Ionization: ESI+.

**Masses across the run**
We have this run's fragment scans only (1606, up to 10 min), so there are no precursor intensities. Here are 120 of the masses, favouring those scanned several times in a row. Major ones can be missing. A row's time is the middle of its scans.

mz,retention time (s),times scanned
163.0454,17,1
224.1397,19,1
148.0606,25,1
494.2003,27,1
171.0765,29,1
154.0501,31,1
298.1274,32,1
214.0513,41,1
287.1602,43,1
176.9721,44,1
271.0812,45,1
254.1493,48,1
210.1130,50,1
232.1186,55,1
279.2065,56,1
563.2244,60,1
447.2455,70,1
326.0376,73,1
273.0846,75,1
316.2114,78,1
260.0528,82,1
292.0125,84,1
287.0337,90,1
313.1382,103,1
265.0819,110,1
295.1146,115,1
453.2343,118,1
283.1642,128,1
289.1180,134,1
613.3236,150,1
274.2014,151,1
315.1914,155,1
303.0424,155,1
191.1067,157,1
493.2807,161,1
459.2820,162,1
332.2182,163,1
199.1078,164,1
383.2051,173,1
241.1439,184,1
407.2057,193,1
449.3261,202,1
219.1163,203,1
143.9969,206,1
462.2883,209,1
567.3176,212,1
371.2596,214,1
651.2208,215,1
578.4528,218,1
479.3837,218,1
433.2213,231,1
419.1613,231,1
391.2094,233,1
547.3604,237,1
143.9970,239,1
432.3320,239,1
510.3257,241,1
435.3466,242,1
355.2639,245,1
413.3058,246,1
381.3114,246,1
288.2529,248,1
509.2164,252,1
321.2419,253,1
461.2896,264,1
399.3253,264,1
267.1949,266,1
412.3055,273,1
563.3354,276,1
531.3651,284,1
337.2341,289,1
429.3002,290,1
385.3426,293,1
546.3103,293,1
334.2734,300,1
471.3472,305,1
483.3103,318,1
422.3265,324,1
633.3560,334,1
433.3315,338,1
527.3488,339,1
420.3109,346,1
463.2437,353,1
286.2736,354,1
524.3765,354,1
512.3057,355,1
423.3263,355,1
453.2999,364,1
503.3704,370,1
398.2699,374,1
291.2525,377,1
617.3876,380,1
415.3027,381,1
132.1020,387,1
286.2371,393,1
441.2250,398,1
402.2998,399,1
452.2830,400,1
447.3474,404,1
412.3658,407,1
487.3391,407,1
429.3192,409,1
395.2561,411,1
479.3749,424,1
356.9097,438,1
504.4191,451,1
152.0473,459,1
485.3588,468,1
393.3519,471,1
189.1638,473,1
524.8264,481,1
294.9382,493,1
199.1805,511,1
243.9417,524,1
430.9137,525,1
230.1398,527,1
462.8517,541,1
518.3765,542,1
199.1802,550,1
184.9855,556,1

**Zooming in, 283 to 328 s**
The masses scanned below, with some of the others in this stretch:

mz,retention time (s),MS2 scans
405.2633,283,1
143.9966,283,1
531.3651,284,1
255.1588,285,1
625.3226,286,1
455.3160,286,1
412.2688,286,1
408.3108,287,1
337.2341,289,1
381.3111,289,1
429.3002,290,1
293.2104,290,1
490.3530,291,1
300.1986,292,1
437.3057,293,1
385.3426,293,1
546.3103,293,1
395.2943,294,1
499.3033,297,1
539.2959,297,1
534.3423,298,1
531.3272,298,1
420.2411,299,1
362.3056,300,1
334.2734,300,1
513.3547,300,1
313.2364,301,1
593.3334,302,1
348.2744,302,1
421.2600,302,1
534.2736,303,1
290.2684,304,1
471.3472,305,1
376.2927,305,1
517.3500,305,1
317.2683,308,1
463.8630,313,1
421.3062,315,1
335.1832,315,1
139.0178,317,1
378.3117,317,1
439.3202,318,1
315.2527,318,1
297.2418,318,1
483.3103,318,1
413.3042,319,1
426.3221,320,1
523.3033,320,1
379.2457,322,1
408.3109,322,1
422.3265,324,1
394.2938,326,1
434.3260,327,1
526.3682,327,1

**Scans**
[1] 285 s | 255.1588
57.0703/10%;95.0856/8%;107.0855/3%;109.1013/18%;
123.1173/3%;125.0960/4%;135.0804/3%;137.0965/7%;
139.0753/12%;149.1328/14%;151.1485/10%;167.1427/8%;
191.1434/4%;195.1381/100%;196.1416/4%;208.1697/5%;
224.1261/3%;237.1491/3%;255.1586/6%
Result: Fragments: 195.1381 C12H19O2+, 109.1013 C8H13+. The ion is C14H23O4+. Confidence 0.99.

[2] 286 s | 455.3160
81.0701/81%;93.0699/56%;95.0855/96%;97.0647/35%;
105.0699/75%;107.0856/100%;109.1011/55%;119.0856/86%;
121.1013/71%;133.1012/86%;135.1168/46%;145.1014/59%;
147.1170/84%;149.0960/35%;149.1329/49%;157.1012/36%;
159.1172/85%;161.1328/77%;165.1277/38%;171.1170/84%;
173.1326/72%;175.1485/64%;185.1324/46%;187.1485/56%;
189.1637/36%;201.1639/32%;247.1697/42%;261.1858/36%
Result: Assigned ions: 159.1172 C12H15+, 147.1170 C11H15+, 133.1012 C10H13+, 119.0856 C9H11+, 107.0856 C8H11+, 95.0855 C7H11+. Precursor ion composition C29H43O4+; no structure assigned.

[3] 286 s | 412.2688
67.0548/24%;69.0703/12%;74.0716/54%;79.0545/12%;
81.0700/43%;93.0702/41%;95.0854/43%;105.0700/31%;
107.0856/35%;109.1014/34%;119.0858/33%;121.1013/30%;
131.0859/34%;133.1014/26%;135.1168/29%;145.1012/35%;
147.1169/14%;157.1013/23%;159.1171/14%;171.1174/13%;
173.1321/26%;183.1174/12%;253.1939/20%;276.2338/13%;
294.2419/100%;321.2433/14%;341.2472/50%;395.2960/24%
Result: By mass alone: 107.0856 C8H11+, 95.0854 C7H11+, 93.0702 C7H9+, 81.0700 C6H9+, 74.0716 C2H8N3+.

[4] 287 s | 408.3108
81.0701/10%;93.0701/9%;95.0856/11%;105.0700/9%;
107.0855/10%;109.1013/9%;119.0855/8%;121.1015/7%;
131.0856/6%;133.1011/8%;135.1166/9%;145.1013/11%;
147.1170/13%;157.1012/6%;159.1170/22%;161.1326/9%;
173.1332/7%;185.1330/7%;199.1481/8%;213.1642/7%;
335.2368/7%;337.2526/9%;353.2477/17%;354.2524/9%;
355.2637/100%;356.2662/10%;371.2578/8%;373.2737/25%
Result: Fragments: 373.2737 C24H37O3+, 355.2637 C24H35O2+, 159.1170 C12H15+, 147.1170 C11H15+, 145.1013 C11H13+, 95.0856 C7H11+. The ion is C24H42NO4+. Confidence 1.00. Class: Steroids and steroid derivatives.
Chance of each structure for C24H38O4 [M+NH4]+:
- 37% Apocholic acid, CC(CCC(=O)O)C1CCC2=C3CCC4CC(O)CCC4(C)C3CC(O)C21C
- 7% 7alpha-hydroxy-3-oxo-5beta-cholan-24-oate, CC(CCC(=O)O)C1CCC2C3C(O)CC4CC(=O)CCC4(C)C3CCC12C
- 56% not listed

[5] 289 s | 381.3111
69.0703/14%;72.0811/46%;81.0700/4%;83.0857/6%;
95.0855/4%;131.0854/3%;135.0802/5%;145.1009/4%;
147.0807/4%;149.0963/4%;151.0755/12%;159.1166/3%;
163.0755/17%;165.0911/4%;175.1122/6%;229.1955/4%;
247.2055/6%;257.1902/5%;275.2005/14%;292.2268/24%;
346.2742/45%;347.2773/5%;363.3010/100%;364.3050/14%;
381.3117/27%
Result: Fragments: 363.3010 C22H39N2O2+, 346.2742 C22H36NO2+, 292.2268 C18H30NO2+, 163.0755 C10H11O2+, 72.0811 C4H10N+, 69.0703 C5H9+. The ion is C22H41N2O3+. Confidence 0.99.

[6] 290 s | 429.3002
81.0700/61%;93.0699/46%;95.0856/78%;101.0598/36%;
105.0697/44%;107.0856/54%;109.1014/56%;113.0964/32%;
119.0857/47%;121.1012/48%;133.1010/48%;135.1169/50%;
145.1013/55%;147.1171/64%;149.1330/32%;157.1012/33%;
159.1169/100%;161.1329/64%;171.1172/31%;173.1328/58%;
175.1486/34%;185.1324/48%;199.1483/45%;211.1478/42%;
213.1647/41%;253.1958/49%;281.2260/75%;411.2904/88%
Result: Fragment formulas: 411.2904 C27H39O3+, 159.1169 C12H15+, 95.0856 C7H11+. The ion is C27H41O4+. Confidence 1.00. Class: Steroids and steroid derivatives.

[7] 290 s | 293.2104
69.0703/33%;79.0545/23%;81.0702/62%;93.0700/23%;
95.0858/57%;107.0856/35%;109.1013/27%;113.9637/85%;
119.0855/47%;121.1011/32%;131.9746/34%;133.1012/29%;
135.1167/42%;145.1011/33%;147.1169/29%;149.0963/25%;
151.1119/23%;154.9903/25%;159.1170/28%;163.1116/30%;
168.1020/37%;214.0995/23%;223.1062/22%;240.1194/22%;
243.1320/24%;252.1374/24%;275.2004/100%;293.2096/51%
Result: Peaks explained: 275.2004 C18H27O2+, 95.0858 C7H11+, 81.0702 C6H9+. The ion is C18H29O3+. Confidence 1.00.

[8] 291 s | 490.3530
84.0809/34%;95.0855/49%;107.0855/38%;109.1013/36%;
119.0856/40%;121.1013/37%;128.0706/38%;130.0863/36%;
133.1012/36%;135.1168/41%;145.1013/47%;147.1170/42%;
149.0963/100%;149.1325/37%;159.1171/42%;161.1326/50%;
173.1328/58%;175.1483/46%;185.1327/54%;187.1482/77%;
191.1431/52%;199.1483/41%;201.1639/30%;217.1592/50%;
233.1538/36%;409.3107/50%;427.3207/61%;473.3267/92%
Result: Fragments: 473.3267 C29H45O5+, 149.0963 C10H13O+. The ion is C29H48NO5+. Confidence 0.97.

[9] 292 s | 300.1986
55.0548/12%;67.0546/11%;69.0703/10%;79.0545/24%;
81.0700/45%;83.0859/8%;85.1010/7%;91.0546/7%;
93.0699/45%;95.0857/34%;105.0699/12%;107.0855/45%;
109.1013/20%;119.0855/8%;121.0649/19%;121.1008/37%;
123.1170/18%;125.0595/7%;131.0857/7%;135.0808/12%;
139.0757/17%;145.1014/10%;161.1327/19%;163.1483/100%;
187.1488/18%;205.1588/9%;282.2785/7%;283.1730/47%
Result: Fragment formulas: 283.1730 C16H27O2S+, 163.1483 C12H19+, 93.0699 C7H9+, 81.0700 C6H9+. The ion is C16H30NO2S+. Confidence 0.93.

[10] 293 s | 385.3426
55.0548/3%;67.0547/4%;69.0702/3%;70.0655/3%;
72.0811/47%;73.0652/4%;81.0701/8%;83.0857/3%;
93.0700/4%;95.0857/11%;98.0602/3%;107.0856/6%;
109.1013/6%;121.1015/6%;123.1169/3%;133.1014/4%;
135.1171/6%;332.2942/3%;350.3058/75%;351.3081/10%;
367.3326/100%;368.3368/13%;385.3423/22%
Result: Fragment formulas: 367.3326 C22H43N2O2+, 350.3058 C22H40NO2+. C22H45N2O3+; most likely C22H44N2O3 as [M+H]+. No structure assigned. Confidence 0.98.

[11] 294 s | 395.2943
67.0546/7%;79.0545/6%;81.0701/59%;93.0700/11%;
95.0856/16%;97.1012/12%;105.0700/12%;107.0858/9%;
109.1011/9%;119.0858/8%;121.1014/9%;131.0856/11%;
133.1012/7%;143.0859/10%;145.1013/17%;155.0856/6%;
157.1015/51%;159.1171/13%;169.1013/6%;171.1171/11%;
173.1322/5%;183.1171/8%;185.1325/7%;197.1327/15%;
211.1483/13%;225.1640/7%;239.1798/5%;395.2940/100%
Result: Assigned ions: 157.1015 C12H13+, 145.1013 C11H13+, 81.0701 C6H9+. The ion is C27H39O2+. Confidence 1.00. Class: Steroids and steroid derivatives.

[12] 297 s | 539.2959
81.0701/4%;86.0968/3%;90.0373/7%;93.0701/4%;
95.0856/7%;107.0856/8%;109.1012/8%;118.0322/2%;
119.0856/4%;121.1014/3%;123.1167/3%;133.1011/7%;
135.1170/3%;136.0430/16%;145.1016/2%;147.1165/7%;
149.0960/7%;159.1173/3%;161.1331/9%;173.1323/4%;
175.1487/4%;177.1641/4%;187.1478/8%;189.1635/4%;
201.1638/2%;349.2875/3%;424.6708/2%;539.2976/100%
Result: By mass alone: 161.1331 C12H17+, 147.1165 C11H15+, 133.1011 C10H13+, 109.1012 C8H13+, 107.0856 C8H11+.

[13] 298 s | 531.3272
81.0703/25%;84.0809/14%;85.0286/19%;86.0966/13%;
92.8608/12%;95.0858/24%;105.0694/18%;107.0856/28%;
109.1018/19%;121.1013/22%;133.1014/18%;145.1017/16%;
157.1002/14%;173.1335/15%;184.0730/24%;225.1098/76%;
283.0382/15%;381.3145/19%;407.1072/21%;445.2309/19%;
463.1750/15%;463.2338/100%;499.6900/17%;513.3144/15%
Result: By mass alone: 121.1013 C9H13+, 107.0856 C8H11+, 95.0858 C7H11+, 85.0286 C4H5O2+, 81.0703 C6H9+.

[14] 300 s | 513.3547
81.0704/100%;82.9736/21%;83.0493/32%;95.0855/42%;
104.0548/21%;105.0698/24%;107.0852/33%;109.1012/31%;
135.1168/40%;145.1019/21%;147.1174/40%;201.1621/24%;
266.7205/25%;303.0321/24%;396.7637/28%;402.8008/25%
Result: By mass alone: 147.1174 C11H15+, 135.1168 C10H15+, 107.0852 C8H11+, 95.0855 C7H11+, 81.0704 C6H9+. Ranked ion formulas (unconfirmed): C30H50NaO5+ 0.10.

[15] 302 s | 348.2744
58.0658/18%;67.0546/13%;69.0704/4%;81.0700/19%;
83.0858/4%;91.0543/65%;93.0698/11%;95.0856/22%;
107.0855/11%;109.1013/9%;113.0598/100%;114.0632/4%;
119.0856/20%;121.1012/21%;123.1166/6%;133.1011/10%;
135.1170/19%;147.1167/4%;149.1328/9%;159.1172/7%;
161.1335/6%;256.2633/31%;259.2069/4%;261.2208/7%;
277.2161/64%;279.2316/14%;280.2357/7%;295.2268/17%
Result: Assigned product ions: 277.2161 C18H29O2+, 113.0598 C6H9O2+, 91.0543 C7H7+. Ion formula probably C18H38NO5+. Confidence 0.61.

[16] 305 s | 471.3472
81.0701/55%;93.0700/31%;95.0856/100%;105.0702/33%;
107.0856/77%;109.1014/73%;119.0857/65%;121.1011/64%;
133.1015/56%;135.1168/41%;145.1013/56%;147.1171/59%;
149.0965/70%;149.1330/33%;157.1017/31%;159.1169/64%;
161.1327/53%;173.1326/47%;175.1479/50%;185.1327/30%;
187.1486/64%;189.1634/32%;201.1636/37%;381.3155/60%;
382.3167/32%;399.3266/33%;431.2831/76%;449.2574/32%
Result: Fragments: 107.0856 C8H11+, 95.0856 C7H11+. C30H47O4+; most likely C30H46O4 as [M+H]+. No structure assigned. Confidence 0.84.
Chance of each structure for C30H46O4 [M+H]+:
- 5% CC1(C)CCC2(C(=O)O)CCC3(C)C(=CCC4C5(C)CCC(=O)C(C)(CO)C5CCC43C)C2C1
- 5% CC1(C)CCC2(C=O)CCC3(C)C(=CCC4C5(C)CC(O)C(O)C(C)(C=O)C5CCC43C)C2C1
- 3% C=C(C)C1CCC2(C(=O)O)CCC3(C)C(CCC4C5(C)CCC(=O)C(C)(CO)C5CCC43C)C12
- 87% not listed

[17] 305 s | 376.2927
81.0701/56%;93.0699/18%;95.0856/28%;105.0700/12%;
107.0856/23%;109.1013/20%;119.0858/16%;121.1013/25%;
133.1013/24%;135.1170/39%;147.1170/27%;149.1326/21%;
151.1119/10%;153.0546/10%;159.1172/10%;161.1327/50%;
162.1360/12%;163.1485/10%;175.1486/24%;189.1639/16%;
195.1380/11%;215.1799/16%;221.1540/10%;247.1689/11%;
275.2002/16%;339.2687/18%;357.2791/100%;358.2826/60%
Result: Losses from the precursor: H2O to 358.2826. By mass alone: 161.1327 C12H17+, 147.1170 C11H15+, 135.1170 C10H15+, 95.0856 C7H11+, 81.0701 C6H9+.

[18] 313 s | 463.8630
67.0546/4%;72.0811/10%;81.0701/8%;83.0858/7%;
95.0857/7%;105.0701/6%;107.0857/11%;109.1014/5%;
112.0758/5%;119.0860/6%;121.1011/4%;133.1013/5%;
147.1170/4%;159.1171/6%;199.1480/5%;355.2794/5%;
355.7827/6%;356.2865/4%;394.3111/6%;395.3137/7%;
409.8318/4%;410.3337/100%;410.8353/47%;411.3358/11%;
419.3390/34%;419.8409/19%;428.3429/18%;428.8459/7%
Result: By mass alone: 107.0857 C8H11+, 95.0857 C7H11+, 83.0858 C6H11+, 81.0701 C6H9+, 72.0811 C4H10N+.

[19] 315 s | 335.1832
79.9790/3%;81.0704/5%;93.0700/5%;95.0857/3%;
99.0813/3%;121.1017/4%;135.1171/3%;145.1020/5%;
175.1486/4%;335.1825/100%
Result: Ion formula probably C17H28NaO5+. The call may need more than this one scan. Confidence 0.64.

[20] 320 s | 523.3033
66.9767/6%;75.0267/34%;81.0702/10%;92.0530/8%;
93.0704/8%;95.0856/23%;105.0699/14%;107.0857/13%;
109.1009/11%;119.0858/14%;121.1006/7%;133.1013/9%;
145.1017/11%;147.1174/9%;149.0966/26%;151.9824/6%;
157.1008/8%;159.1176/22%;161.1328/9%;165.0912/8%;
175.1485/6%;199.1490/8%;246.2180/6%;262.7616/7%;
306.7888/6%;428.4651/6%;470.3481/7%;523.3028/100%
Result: By mass alone: 159.1176 C12H15+, 149.0966 C10H13O+, 119.0858 C9H11+, 105.0699 C8H9+, 95.0856 C7H11+.

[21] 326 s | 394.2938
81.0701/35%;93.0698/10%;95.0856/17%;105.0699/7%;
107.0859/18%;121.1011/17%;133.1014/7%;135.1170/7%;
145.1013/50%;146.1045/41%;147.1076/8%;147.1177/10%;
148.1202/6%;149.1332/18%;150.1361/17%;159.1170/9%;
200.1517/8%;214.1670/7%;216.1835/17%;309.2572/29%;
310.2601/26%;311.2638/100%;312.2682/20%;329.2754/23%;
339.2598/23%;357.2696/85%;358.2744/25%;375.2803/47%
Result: By mass alone: 149.1332 C11H17+, 145.1013 C11H13+, 121.1011 C9H13+, 107.0859 C8H11+, 81.0701 C6H9+.

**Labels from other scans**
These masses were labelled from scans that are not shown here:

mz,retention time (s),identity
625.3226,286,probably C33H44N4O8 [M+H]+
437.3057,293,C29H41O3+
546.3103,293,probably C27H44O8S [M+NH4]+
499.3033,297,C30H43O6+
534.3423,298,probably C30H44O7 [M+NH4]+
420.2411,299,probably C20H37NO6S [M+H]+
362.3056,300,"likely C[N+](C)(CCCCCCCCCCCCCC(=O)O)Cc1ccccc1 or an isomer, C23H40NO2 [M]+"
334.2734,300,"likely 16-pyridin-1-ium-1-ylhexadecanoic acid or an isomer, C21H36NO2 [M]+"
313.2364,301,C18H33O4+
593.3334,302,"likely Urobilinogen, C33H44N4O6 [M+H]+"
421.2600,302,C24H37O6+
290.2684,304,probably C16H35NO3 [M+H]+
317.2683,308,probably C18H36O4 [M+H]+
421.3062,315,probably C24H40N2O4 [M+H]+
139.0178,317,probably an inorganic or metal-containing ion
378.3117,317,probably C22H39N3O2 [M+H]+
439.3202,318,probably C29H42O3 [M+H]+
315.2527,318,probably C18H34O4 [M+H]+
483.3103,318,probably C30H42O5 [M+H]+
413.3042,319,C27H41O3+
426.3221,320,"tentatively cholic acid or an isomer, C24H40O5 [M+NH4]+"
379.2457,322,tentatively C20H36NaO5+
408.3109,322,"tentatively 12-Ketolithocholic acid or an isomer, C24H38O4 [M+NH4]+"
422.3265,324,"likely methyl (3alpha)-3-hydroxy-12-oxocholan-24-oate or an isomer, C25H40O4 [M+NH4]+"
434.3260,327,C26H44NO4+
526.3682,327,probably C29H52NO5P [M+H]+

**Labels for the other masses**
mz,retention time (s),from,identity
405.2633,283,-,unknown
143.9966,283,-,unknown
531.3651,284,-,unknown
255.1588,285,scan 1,C14H23O4+
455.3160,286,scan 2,C29H43O4+
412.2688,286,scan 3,unknown
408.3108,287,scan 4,C24H42NO4+
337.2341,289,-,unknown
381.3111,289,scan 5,C22H41N2O3+
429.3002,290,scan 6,C27H41O4+
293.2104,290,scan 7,C18H29O3+
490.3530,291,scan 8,C29H48NO5+
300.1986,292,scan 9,C16H30NO2S+
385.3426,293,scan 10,probably C22H44N2O3 [M+H]+
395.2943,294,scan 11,C27H39O2+
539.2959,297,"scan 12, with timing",probably [M+Na]+ of the molecule that gives 534.3423 (C30H44O7)
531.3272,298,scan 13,unknown
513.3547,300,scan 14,unknown
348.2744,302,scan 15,tentatively C18H38NO5+
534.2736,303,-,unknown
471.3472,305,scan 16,probably C30H46O4 [M+H]+
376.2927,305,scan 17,unknown
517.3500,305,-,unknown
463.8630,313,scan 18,unknown
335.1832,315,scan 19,tentatively C17H28NaO5+
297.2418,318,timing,probably [M+H-H2O]+ of the molecule that gives 315.2527 (C18H34O4)
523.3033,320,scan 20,unknown
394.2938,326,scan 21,unknown

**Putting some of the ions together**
- At 298 s, 2 masses probably come from one molecule, C30H44O7: 534.3423 [M+NH4]+ and 539.2959 [M+Na]+.
- At 318 s, 2 masses probably come from one molecule, C18H34O4: 315.2527 [M+H]+ and 297.2418 [M+H-H2O]+.